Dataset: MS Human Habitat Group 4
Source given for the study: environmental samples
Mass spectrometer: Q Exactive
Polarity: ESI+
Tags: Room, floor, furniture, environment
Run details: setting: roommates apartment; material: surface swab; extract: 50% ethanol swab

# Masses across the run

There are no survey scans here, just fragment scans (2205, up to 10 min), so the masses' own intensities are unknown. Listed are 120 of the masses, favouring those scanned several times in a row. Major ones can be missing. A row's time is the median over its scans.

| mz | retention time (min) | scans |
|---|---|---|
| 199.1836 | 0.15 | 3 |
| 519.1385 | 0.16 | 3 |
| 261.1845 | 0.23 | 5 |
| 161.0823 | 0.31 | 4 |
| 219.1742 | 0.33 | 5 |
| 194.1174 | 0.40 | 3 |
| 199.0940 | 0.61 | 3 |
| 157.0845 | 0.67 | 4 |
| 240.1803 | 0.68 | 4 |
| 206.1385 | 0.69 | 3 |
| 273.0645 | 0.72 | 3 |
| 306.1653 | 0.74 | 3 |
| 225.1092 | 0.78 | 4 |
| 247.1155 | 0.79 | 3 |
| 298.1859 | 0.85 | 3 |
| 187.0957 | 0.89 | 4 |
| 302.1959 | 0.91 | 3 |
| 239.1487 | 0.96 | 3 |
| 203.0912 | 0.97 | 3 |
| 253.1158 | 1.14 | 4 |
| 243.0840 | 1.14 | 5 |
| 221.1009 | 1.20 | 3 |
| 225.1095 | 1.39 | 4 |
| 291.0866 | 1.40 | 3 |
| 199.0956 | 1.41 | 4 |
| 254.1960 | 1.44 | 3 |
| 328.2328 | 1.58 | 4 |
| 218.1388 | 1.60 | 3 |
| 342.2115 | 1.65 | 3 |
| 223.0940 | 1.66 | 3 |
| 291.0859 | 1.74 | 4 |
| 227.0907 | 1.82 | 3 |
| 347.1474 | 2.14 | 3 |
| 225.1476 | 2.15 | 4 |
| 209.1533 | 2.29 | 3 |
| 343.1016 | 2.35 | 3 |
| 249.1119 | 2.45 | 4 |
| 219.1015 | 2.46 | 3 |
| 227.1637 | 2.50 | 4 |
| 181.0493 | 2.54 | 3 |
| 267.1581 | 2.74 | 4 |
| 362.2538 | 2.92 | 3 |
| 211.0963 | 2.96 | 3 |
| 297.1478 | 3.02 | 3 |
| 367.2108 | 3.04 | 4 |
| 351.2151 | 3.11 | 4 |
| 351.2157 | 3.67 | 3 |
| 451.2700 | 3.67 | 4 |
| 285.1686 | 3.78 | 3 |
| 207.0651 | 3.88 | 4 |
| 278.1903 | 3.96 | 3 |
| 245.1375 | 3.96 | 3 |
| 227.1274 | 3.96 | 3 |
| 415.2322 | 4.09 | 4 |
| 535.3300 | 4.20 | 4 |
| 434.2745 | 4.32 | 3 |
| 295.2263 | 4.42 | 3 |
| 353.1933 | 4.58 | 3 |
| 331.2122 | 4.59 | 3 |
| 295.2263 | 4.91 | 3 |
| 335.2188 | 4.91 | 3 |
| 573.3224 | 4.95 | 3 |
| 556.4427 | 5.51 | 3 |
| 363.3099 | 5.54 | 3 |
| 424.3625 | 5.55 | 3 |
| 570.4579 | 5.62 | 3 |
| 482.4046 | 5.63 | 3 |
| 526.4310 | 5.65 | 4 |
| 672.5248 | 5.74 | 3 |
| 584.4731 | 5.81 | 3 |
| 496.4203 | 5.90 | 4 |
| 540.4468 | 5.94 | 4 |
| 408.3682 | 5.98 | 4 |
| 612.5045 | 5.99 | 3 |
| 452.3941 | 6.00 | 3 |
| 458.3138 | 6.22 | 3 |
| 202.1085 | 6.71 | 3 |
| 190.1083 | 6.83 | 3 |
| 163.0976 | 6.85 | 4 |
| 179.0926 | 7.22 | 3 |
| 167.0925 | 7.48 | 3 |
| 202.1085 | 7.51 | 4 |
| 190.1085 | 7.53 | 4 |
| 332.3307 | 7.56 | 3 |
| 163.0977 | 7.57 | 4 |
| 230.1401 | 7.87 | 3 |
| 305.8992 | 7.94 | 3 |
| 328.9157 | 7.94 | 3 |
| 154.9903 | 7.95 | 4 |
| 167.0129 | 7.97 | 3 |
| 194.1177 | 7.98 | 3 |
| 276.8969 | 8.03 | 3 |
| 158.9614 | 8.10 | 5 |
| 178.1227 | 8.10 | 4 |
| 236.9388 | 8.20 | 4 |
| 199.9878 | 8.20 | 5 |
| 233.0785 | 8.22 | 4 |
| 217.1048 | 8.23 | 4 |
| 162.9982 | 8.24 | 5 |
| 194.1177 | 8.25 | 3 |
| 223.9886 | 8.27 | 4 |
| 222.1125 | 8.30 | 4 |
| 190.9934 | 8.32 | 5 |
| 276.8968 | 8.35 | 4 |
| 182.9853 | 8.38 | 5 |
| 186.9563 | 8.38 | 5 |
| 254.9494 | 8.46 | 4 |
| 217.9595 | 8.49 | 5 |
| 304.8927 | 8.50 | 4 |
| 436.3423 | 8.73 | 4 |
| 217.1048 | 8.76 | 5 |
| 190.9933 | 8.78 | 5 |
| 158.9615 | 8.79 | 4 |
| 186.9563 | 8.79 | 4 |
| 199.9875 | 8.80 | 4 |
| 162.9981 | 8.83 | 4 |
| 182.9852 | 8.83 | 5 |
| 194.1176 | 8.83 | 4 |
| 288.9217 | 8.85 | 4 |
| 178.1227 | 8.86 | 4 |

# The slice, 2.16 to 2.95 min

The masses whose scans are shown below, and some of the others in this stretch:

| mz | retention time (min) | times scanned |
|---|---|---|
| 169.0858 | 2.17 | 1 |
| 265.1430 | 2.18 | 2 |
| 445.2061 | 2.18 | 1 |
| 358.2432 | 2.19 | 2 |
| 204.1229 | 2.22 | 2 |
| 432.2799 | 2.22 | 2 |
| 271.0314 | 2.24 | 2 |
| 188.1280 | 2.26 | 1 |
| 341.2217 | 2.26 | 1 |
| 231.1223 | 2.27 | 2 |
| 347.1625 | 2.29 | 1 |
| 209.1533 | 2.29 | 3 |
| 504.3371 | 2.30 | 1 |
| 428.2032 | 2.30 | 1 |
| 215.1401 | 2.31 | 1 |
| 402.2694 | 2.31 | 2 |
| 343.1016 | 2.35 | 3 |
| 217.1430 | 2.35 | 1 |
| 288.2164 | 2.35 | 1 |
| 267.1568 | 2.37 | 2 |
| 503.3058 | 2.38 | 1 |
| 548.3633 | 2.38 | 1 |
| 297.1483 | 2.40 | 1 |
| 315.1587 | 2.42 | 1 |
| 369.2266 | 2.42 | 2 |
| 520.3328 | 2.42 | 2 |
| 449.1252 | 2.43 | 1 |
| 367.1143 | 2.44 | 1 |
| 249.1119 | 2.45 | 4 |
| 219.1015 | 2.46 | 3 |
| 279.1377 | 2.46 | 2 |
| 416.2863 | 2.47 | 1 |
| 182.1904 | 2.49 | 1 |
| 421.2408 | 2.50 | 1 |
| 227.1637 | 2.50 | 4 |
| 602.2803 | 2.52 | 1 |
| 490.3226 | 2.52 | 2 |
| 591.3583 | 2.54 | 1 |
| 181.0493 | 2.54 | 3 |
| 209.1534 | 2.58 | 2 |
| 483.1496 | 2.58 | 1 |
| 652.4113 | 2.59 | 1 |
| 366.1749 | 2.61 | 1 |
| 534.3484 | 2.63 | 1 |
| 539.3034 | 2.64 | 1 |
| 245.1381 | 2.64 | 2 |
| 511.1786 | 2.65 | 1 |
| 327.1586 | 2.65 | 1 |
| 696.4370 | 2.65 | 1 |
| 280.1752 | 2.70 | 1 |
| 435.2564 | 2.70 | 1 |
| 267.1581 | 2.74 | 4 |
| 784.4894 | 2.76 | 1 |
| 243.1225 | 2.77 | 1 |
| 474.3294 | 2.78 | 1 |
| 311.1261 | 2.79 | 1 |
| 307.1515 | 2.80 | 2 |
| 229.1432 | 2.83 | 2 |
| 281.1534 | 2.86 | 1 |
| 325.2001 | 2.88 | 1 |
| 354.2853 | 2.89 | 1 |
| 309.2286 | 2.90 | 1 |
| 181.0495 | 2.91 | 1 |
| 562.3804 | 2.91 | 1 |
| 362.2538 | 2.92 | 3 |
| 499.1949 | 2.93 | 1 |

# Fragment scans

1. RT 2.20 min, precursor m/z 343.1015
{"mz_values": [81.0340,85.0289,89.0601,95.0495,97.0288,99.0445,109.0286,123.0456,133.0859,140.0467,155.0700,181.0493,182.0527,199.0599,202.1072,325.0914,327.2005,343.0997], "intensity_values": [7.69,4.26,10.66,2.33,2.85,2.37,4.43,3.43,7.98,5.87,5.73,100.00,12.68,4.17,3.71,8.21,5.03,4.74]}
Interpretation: [M+H-H2O]+ of C15H20O10; a weak lead is COc1cc(C(=O)OCC2OC(O)C(O)C(O)C2O)cc(OC)c1O or something close to it. Confidence 0.51.
Peaks: 343.0997 C15H19O9+ (precursor); 325.0914 C15H17O8+; 199.0599 C9H11O5+; 181.0493 C9H9O4+; 155.0700 C8H11O3+; 109.0286 C6H5O2+; 89.0601 C4H9O2+; 85.0289 C4H5O2+; 81.0340 C5H5O+
Candidates for C15H20O10 [M+H-H2O]+, with the chance of each: COc1cc(C(=O)OCC2OC(O)C(O)C(O)C2O)cc(OC)c1O, p=0.37; Benzoic acid + 1O, 2MeO, O-Hex, COc1cc(C(=O)OC2OC(CO)C(O)C(O)C2O)cc(OC)c1O, p=0.09; not listed, p=0.54

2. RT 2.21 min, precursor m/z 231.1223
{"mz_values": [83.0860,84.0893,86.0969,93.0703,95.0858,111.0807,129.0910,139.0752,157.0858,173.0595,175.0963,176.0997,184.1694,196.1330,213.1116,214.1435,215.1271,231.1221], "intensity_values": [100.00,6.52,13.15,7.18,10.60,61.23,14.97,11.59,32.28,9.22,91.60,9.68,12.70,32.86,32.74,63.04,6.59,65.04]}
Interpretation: Precursor loses H2O to 213.1116. By mass alone: 111.0807 C7H11O+, 95.0858 C7H11+, 93.0703 C7H9+, 86.0969 C5H12N+, 83.0860 C6H11+. No formula scored well. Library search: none.

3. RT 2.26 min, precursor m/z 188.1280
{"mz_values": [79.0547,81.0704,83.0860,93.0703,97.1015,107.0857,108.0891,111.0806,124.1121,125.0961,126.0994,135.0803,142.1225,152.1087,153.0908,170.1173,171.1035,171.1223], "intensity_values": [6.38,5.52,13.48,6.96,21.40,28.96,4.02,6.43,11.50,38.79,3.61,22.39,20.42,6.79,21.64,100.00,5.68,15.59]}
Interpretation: Tentatively 9-amino-9-oxononanoic acid, NC(=O)CCCCCCCC(=O)O (C9H17NO3, [M+H]+). Confidence 0.52.
Peaks: 170.1173 C9H16NO2+; 153.0908 C9H13O2+; 142.1225 C8H16NO+; 135.0803 C9H11O+; 124.1121 C8H14N+; 111.0806 C7H11O+; 107.0857 C8H11+; 97.1015 C7H13+; 93.0703 C7H9+; 83.0860 C6H11+; 81.0704 C6H9+; 79.0547 C6H7+
Candidates for C9H17NO3 [M+H]+, with the chance of each: 9-amino-9-oxononanoic acid, NC(=O)CCCCCCCC(=O)O, p=0.52; 8-amino-7-oxononanoic acid, CC(N)C(=O)CCCCCC(=O)O, p=0.07; 8-amino-2-methyl-8-oxooctanoic acid, CC(CCCCCC(N)=O)C(=O)O, p=0.05; not listed, p=0.36

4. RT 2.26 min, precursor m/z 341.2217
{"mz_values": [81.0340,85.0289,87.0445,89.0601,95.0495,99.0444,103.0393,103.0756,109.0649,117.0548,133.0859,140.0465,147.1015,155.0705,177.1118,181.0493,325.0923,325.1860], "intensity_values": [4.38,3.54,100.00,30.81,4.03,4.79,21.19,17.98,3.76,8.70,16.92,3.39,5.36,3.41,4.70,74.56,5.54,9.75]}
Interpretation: By mass alone: 117.0548 C5H9O3+, 103.0756 C5H11O2+, 103.0393 C4H7O3+, 89.0601 C4H9O2+, 87.0445 C4H7O2+. No formula scored well. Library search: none.

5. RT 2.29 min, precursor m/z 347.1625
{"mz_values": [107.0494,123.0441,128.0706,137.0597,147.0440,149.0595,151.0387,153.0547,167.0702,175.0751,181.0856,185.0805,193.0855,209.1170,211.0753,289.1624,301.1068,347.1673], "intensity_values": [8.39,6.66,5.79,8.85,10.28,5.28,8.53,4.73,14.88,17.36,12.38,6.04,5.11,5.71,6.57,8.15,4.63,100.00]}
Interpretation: By mass alone: 153.0547 C8H9O3+, 107.0494 C7H7O+. Ranked ion formulas (unconfirmed): C15H27N2O5S+ 0.35. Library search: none.

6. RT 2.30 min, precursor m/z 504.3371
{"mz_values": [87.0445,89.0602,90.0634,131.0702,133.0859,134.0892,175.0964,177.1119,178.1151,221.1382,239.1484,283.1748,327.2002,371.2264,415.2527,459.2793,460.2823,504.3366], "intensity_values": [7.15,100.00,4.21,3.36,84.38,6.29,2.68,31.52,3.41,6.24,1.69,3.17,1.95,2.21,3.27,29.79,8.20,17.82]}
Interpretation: Tentatively CCOCCOCCOCCOCCOCCOCCOCCOCCOCCOCCO (C22H46O11, [M+NH4]+). Confidence 0.64.
Peaks: 504.3366 C22H50NO11+ (precursor); 459.2793 C20H43O11+; 221.1382 C10H21O5+; 177.1119 C8H17O4+; 89.0602 C4H9O2+; 87.0445 C4H7O2+
Candidates for C22H46O11 [M+NH4]+, with the chance of each: CCOCCOCCOCCOCCOCCOCCOCCOCCOCCOCCO, p=0.64; OCCOCCOCCOCCOCCCCOCCOCCOCCOCCOCCO, p=0.03; not listed, p=0.33

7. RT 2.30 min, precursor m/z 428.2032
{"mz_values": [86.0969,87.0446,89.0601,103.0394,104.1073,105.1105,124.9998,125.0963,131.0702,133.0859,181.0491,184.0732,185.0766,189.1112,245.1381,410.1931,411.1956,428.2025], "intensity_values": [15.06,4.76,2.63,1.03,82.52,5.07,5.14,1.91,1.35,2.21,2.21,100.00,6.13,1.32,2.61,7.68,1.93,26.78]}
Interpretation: Likely the lipid LPC 9:1;O2 (C17H34NO9P, [M+H]+). Confidence 0.77.
Peaks: 428.2025 C17H35NO9P+ (precursor); 410.1931 C17H33NO8P+; 184.0732 C5H15NO4P+; 124.9998 C2H6O4P+; 104.1073 C5H14NO+; 87.0446 C4H7O2+; 86.0969 C5H12N+

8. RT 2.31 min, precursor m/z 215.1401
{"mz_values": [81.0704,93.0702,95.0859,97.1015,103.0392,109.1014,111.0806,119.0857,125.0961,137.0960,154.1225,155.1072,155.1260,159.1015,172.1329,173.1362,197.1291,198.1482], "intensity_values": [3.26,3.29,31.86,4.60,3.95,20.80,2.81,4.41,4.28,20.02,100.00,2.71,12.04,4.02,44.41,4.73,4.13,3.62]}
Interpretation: Likely formula C10H18N2O3 ([M+H]+, ion C10H19N2O3+). Confidence 0.95.
Peaks: 197.1291 C10H17N2O2+; 172.1329 C9H18NO2+; 159.1015 C8H15O3+; 154.1225 C9H16NO+; 137.0960 C9H13O+; 119.0857 C9H11+; 109.1014 C8H13+; 97.1015 C7H13+; 95.0859 C7H11+
Candidates for C10H18N2O3 [M+H]+, with the chance of each: Dethiobiotin, CC1NC(=O)NC1CCCCCC(=O)O, p=0.39; 2-[1-[(carbamoylamino)methyl]cyclohexyl]acetic acid, NC(=O)NCC1(CC(=O)O)CCCCC1, p=0.04; not listed, p=0.57

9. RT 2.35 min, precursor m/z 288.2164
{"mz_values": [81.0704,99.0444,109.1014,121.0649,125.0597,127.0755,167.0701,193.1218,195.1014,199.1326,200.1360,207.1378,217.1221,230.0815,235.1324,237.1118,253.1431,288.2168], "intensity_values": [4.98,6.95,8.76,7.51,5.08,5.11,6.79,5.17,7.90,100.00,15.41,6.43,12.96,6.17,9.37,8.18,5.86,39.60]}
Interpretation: Ion formula C15H30NO4+; adduct and structure open. Confidence 0.94.
Peaks: 288.2168 C15H30NO4+ (precursor); 207.1378 C13H19O2+; 199.1326 C11H19O3+; 193.1218 C12H17O2+; 127.0755 C7H11O2+; 125.0597 C7H9O2+; 121.0649 C8H9O+; 109.1014 C8H13+; 99.0444 C5H7O2+; 81.0704 C6H9+

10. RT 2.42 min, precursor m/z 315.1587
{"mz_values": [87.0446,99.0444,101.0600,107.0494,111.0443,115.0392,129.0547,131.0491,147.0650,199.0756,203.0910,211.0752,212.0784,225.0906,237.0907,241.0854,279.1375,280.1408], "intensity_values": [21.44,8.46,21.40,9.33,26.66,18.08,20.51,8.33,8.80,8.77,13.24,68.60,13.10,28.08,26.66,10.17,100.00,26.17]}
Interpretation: Ion formula probably C19H23O4+. Confidence 0.81.
Peaks: 279.1375 C19H19O2+; 241.0854 C15H13O3+; 237.0907 C16H13O2+; 225.0906 C15H13O2+; 211.0752 C14H11O2+; 199.0756 C13H11O2+; 147.0650 C6H11O4+; 131.0491 C9H7O+; 129.0547 C6H9O3+; 115.0392 C5H7O3+; 111.0443 C6H7O2+; 107.0494 C7H7O+; 101.0600 C5H9O2+; 99.0444 C5H7O2+; 87.0446 C4H7O2+

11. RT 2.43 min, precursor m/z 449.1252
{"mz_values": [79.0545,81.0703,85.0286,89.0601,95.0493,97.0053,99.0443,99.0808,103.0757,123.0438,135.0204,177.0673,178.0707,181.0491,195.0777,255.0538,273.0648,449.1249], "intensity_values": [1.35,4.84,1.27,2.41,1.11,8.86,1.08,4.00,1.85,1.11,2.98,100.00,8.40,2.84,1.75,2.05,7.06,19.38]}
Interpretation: Tentatively CCC1(COP(C)(=O)OCC2(CC)COP(C)(=O)OC2)COP(C)(=O)OC1 (C15H31O9P3, [M+H]+). Confidence 0.67. Likely class: Organic phosphonic acids and derivatives.
Peaks: 449.1249 C15H32O9P3+ (precursor); 273.0648 C8H19O6P2+; 177.0673 C7H14O3P+; 97.0053 CH6O3P+; 81.0703 C6H9+
Candidates for C15H31O9P3 [M+H]+, with the chance of each: CCC1(COP(C)(=O)OCC2(CC)COP(C)(=O)OC2)COP(C)(=O)OC1, p=0.67; not listed, p=0.33

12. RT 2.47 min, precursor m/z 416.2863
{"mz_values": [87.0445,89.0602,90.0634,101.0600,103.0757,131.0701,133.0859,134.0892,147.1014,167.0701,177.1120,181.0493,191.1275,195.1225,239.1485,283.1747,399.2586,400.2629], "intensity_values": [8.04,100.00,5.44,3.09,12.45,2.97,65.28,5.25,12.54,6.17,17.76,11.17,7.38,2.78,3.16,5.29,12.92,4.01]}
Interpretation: Likely formula C18H38O9 ([M+NH4]+, ion C18H42NO9+). Confidence 0.97. Likely class: Organooxygen compounds.
Peaks: 399.2586 C18H39O9+; 283.1747 C12H27O7+; 191.1275 C9H19O4+; 181.0493 C9H9O4+; 177.1120 C8H17O4+; 167.0701 C9H11O3+; 147.1014 C7H15O3+; 103.0757 C5H11O2+; 89.0602 C4H9O2+; 87.0445 C4H7O2+
Candidates for C18H38O9 [M+NH4]+, with the chance of each: CC(O)COC(C)COCCOCCOCCOCCOCCOCCO (in silico), p=0.13; COCCOCCOCCOCCOCCOCCOCCOCCCO, p=0.05; COCCOCCOCCOCCOCCOCCOCCOCCOC, p=0.05; CC(CO)OCC(C)OCCOCCOCCOCCOCCOCCO (in silico), p=0.03; not listed, p=0.74

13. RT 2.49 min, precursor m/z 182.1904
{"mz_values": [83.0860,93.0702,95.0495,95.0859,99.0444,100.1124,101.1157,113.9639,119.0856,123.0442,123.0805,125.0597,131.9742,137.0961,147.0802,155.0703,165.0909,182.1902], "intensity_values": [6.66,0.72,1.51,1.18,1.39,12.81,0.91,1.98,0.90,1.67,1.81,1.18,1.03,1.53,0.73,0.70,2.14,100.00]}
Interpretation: Ion formula C12H24N+; adduct and structure open. Confidence 0.98.
Peaks: 182.1902 C12H24N+ (precursor); 100.1124 C6H14N+; 95.0859 C7H11+; 93.0702 C7H9+; 83.0860 C6H11+

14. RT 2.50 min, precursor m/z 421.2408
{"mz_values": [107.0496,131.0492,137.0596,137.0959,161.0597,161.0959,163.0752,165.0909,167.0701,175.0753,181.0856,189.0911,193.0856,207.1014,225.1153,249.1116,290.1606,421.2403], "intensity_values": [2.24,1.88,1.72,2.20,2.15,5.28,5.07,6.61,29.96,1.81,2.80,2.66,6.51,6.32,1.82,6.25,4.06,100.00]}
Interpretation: Appears at about the same time as scan 12, and together they fit one molecule, C18H38O9, as [M+NH4]+ there and [M+Na]+ here. The ion is then C18H38NaO9+.
Peaks: 421.2403 C18H38NaO9+ (precursor); 207.1014 C12H15O3+; 193.0856 C11H13O3+; 189.0911 C12H13O2+; 181.0856 C10H13O3+; 175.0753 C11H11O2+; 167.0701 C9H11O3+; 165.0909 C10H13O2+; 163.0752 C10H11O2+; 161.0959 C11H13O+; 161.0597 C10H9O2+; 137.0959 C9H13O+; 137.0596 C8H9O2+; 131.0492 C9H7O+; 107.0496 C7H7O+

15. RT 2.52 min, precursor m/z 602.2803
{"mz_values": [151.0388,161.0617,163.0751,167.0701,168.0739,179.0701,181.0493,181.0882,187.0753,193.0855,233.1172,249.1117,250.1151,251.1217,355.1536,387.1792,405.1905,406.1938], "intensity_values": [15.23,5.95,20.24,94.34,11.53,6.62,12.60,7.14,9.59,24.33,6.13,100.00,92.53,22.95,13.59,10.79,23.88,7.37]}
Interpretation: [M+NH4]+ of C28H40O13; a weak lead is COc1cc(CC(CO)C(COC2OC(CO)C(O)C(O)C2O)Cc2cc(OC)c(O)c(OC)c2)cc(OC)c1O or something close to it. Confidence 0.51.
Peaks: 405.1905 C22H29O7+; 249.1117 C14H17O4+; 233.1172 C14H17O3+; 193.0855 C11H13O3+; 187.0753 C12H11O2+; 181.0493 C9H9O4+; 179.0701 C10H11O3+; 167.0701 C9H11O3+; 163.0751 C10H11O2+; 151.0388 C8H7O3+
Candidates for C28H40O13 [M+NH4]+, with the chance of each: COc1cc(CC(CO)C(COC2OC(CO)C(O)C(O)C2O)Cc2cc(OC)c(O)c(OC)c2)cc(OC)c1O, p=0.28; COCC(Cc1cc(OC)c(O)c(OC)c1)C(COC1OC(CO)C(O)C(O)C1O)Cc1cc(O)c(O)c(OC)c1, p=0.03; not listed, p=0.69

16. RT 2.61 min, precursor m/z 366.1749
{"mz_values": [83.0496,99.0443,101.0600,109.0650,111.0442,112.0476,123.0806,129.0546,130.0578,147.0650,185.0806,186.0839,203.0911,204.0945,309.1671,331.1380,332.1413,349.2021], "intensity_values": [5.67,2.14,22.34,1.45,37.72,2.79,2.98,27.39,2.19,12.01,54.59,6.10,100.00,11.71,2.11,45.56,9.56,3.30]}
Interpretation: Likely formula C15H24O9 ([M+NH4]+, ion C15H28NO9+). Confidence 1.00.
Peaks: 331.1380 C15H23O8+; 203.0911 C9H15O5+; 185.0806 C9H13O4+; 147.0650 C6H11O4+; 129.0546 C6H9O3+; 111.0442 C6H7O2+; 101.0600 C5H9O2+; 83.0496 C5H7O+
Candidates for C15H24O9 [M+NH4]+, with the chance of each: O=C(O)CCCCC(=O)OCC(CO)OC(=O)CCCCC(=O)O, p=0.30; O=C(O)CCCCC(=O)OCC(O)COC(=O)CCCCC(=O)O (in silico), p=0.10; not listed, p=0.60

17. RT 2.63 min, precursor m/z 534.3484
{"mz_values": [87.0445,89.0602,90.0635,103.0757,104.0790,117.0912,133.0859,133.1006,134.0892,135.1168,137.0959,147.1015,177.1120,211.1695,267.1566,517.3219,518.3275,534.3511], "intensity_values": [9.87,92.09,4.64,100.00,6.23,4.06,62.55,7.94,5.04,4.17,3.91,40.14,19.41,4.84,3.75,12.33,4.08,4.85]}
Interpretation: Likely formula C23H48O12 ([M+NH4]+, ion C23H52NO12+). Confidence 1.00.
Peaks: 534.3511 C23H52NO12+ (precursor); 517.3219 C23H49O12+; 211.1695 C13H23O2+; 177.1120 C8H17O4+; 147.1015 C7H15O3+; 135.1168 C10H15+; 117.0912 C6H13O2+; 103.0757 C5H11O2+; 89.0602 C4H9O2+; 87.0445 C4H7O2+
Candidates for C23H48O12 [M+NH4]+, with the chance of each: COCCOCCOCCOCCOCCOCCOCCOCCOCCOCCOCCO, p=0.47; not listed, p=0.53

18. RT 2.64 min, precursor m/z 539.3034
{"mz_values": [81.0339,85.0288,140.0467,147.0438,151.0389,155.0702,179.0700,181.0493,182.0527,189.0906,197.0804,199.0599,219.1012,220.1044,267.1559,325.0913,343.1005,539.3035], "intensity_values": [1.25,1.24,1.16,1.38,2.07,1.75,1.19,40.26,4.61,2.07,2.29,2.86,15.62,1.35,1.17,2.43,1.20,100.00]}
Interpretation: Comes out with scan 17, and the two masses fit one molecule, C23H48O12, as [M+NH4]+ there and [M+Na]+ here. Tentatively COCCOCCOCCOCCOCCOCCOCCOCCOCCOCCOCCO (C23H48O12, [M+Na]+). Another ion of the same compound would help confirm this. Confidence 0.61.
Peaks: 539.3035 C23H48NaO12+ (precursor); 219.1012 C13H15O3+; 199.0599 C9H11O5+; 197.0804 C10H13O4+; 189.0906 C12H13O2+; 181.0493 C9H9O4+; 155.0702 C8H11O3+; 151.0389 C8H7O3+

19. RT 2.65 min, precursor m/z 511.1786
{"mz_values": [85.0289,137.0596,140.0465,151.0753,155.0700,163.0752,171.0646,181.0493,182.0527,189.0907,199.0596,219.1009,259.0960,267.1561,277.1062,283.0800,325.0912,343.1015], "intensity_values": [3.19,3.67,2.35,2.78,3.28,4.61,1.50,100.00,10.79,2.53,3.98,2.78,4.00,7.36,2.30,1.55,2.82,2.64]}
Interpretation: Ion formula C24H31O12+; adduct and structure open. Confidence 0.96. Likely class: Tannins.
Peaks: 259.0960 C15H15O4+; 181.0493 C9H9O4+; 163.0752 C10H11O2+

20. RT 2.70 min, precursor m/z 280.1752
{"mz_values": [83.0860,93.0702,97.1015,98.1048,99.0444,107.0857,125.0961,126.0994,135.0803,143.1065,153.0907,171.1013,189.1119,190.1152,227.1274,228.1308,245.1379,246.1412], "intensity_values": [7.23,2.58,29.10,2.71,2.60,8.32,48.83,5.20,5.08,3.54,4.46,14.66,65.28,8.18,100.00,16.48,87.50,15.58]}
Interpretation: Likely formula C12H22O6 ([M+NH4]+, ion C12H26NO6+). Confidence 1.00.
Peaks: 245.1379 C12H21O5+; 227.1274 C12H19O4+; 189.1119 C9H17O4+; 171.1013 C9H15O3+; 153.0907 C9H13O2+; 135.0803 C9H11O+; 107.0857 C8H11+; 97.1015 C7H13+; 83.0860 C6H11+

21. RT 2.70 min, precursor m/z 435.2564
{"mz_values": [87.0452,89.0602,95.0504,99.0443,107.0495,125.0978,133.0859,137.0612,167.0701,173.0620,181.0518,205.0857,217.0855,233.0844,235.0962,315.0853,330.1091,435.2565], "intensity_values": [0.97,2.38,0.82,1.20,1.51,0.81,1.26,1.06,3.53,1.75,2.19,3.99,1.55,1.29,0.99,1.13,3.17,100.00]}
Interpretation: By mass alone: 107.0495 C7H7O+, 99.0443 C5H7O2+, 89.0602 C4H9O2+. No formula scored well. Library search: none.

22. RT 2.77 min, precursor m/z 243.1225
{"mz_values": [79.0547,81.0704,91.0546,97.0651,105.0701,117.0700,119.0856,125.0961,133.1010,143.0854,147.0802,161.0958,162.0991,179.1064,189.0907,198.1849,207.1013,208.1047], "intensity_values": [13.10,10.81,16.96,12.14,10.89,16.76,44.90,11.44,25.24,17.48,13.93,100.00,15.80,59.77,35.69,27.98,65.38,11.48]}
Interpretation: Likely formula C12H18O5 ([M+H]+, ion C12H19O5+). Confidence 0.79.
Peaks: 207.1013 C12H15O3+; 189.0907 C12H13O2+; 179.1064 C11H15O2+; 161.0958 C11H13O+; 147.0802 C10H11O+; 143.0854 C11H11+; 119.0856 C9H11+; 117.0700 C9H9+; 105.0701 C8H9+; 97.0651 C6H9O+; 91.0546 C7H7+; 81.0704 C6H9+; 79.0547 C6H7+

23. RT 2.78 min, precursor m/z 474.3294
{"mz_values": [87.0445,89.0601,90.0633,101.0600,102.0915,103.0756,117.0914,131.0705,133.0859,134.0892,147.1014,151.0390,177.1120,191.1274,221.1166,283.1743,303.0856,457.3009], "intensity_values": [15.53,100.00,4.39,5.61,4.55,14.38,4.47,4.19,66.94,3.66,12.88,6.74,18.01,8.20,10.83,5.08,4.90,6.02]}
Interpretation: C21H48NO10+ fits the precursor's mass; [M+NH4]+ of C21H44O10. Structure not assigned.
Peaks: 457.3009 C21H45O10+; 283.1743 C12H27O7+; 221.1166 C13H17O3+; 191.1274 C9H19O4+; 177.1120 C8H17O4+; 151.0390 C8H7O3+; 147.1014 C7H15O3+; 131.0705 C6H11O3+; 117.0914 C6H13O2+; 103.0756 C5H11O2+; 101.0600 C5H9O2+; 89.0601 C4H9O2+; 87.0445 C4H7O2+

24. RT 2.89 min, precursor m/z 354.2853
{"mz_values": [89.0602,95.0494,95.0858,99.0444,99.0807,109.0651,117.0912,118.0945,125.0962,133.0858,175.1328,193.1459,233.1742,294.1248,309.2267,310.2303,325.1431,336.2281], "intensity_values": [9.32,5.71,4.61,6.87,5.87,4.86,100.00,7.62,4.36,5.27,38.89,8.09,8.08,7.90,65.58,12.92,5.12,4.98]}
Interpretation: Likely formula C17H36O6 ([M+NH4]+, ion C17H40NO6+). Confidence 0.93.
Peaks: 309.2267 C15H33O6+; 175.1328 C9H19O3+; 117.0912 C6H13O2+; 109.0651 C7H9O+; 99.0807 C6H11O+; 99.0444 C5H7O2+; 95.0858 C7H11+; 95.0494 C6H7O+; 89.0602 C4H9O2+
Candidates for C17H36O6 [M+NH4]+, with the chance of each: CCOCC(C)OCC(C)OCC(C)OCC(C)OCC(C)O, p=0.17; CCOC(C)COC(C)COC(C)COC(C)COC(C)CO, p=0.05; not listed, p=0.78

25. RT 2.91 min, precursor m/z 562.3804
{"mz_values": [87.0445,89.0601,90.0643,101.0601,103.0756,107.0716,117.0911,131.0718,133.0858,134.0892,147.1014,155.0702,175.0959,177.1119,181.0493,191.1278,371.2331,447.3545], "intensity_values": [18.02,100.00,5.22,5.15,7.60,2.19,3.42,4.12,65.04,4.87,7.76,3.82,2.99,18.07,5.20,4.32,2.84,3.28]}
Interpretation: Likely formula C25H52O12 ([M+NH4]+, ion C25H56NO12+). Confidence 0.96. Likely class: Organooxygen compounds.
Peaks: 191.1278 C9H19O4+; 181.0493 C9H9O4+; 177.1119 C8H17O4+; 147.1014 C7H15O3+; 103.0756 C5H11O2+; 101.0601 C5H9O2+; 89.0601 C4H9O2+; 87.0445 C4H7O2+
Candidates for C25H52O12 [M+NH4]+, with the chance of each: CC(C)OCCOCCOCCOCCOCCOCCOCCOCCOCCOCCOCCO, p=0.06; CCOCCOCCOCCOCCOCCOCCOCCOCCOCCOCCOCCOC, p=0.05; CC(COCCOCCOCCOCCOCCO)OCC(C)OCC(C)OCCOCCOCCO (in silico), p=0.04; not listed, p=0.85

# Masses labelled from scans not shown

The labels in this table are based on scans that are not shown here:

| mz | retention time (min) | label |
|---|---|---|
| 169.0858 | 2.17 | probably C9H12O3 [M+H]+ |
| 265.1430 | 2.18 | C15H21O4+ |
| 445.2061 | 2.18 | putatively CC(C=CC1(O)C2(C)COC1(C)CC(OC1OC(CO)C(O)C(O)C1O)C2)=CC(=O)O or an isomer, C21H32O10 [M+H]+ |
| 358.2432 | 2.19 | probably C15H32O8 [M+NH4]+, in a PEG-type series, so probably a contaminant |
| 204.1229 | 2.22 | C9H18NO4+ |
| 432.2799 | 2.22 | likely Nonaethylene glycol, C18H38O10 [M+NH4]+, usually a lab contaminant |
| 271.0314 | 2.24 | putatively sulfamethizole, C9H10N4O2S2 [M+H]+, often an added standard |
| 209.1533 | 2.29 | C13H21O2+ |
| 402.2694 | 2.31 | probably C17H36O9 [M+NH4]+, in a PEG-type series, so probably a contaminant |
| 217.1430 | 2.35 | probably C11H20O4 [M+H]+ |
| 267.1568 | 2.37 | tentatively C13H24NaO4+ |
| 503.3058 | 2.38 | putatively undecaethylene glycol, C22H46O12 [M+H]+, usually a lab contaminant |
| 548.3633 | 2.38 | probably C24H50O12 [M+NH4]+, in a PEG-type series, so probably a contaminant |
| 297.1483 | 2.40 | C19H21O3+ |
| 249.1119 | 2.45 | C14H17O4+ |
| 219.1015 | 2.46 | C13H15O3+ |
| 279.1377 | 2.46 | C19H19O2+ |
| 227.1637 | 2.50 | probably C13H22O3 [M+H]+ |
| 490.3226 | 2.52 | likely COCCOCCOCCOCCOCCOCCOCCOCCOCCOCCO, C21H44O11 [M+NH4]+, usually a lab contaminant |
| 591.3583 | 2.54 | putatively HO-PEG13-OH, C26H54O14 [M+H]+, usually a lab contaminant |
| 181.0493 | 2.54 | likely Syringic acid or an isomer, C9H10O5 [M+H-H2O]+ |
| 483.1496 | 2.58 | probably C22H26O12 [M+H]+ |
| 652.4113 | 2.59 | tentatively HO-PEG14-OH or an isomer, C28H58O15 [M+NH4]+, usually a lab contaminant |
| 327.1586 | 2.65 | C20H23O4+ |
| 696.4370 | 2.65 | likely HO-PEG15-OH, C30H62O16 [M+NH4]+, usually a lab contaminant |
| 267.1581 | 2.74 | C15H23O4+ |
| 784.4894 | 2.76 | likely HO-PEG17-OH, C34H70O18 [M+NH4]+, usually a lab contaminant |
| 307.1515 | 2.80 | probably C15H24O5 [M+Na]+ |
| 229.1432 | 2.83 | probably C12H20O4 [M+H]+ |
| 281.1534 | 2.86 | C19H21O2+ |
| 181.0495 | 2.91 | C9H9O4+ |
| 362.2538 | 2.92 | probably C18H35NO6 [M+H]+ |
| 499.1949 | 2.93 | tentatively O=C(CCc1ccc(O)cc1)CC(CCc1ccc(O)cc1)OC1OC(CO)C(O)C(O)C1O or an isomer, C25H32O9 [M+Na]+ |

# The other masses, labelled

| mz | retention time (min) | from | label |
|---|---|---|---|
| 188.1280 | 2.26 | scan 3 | tentatively 9-amino-9-oxononanoic acid, C9H17NO3 [M+H]+ |
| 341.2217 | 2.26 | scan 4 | no label |
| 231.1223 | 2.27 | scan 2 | no label |
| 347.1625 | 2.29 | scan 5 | no label |
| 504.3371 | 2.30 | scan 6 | tentatively CCOCCOCCOCCOCCOCCOCCOCCOCCOCCOCCO, C22H46O11 [M+NH4]+, usually a lab contaminant |
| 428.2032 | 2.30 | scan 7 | likely LPC 9:1;O2, C17H34NO9P [M+H]+ |
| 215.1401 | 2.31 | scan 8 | probably C10H18N2O3 [M+H]+ |
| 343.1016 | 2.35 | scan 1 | tentatively COc1cc(C(=O)OCC2OC(O)C(O)C(O)C2O)cc(OC)c1O or an isomer, C15H20O10 [M+H-H2O]+ |
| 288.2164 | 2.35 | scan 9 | C15H30NO4+ |
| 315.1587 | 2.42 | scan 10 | tentatively C19H23O4+ |
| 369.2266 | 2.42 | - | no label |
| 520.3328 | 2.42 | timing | probably [M+NH4]+ of the molecule that gives 503.3058 (putatively undecaethylene glycol), usually a lab contaminant |
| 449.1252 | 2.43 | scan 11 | tentatively CCC1(COP(C)(=O)OCC2(CC)COP(C)(=O)OC2)COP(C)(=O)OC1, C15H31O9P3 [M+H]+, usually a lab contaminant |
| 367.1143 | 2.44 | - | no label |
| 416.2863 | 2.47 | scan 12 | probably C18H38O9 [M+NH4]+, in a PEG-type series, so probably a contaminant |
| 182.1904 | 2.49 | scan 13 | C12H24N+ |
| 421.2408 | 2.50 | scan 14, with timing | probably [M+Na]+ of the molecule that gives 416.2863 (C18H38O9), in a PEG-type series, so probably a contaminant |
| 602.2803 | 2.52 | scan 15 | tentatively COc1cc(CC(CO)C(COC2OC(CO)C(O)C(O)C2O)Cc2cc(OC)c(O)c(OC)c2)cc(OC)c1O or an isomer, C28H40O13 [M+NH4]+ |
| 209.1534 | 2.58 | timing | probably [M+H-H2O]+ of the molecule that gives 227.1637 (C13H22O3) |
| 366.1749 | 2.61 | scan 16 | probably C15H24O9 [M+NH4]+ |
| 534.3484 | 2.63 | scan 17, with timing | probably [M+NH4]+ of the molecule that gives 539.3034 (tentatively COCCOCCOCCOCCOCCOCCOCCOCCOCCOCCOCCO), usually a lab contaminant |
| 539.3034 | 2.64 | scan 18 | tentatively COCCOCCOCCOCCOCCOCCOCCOCCOCCOCCOCCO, C23H48O12 [M+Na]+, usually a lab contaminant |
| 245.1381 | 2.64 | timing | probably [M+H-H2O]+ of the molecule that gives 280.1752 (C12H22O6) |
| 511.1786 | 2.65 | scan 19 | C24H31O12+ |
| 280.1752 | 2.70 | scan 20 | probably C12H22O6 [M+NH4]+ |
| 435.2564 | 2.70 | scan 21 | no label |
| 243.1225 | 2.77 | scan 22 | probably C12H18O5 [M+H]+ |
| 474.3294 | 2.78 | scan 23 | probably C21H44O10 [M+NH4]+ |
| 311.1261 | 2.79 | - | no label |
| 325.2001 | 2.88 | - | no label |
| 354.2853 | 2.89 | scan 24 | probably C17H36O6 [M+NH4]+ |
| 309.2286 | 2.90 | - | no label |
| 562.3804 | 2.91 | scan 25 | probably C25H52O12 [M+NH4]+ |

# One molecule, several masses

- At 2.38 min, 2 masses probably come from one molecule, putatively undecaethylene glycol (C22H46O12), usually a lab contaminant: 503.3058 [M+H]+ and 520.3328 [M+NH4]+.
- At 2.47 min, 2 masses probably come from one molecule, C18H38O9, in a PEG-type series, so probably a contaminant: 416.2863 [M+NH4]+ and 421.2408 [M+Na]+.
- At 2.50 min, 2 masses probably come from one molecule, C13H22O3: 227.1637 [M+H]+ and 209.1534 [M+H-H2O]+.
- At 2.64 min, 2 masses probably come from one molecule, tentatively COCCOCCOCCOCCOCCOCCOCCOCCOCCOCCOCCO (C23H48O12), usually a lab contaminant: 539.3034 [M+Na]+ and 534.3484 [M+NH4]+.
- At 2.70 min, 2 masses probably come from one molecule, C12H22O6: 280.1752 [M+NH4]+ and 245.1381 [M+H-H2O]+.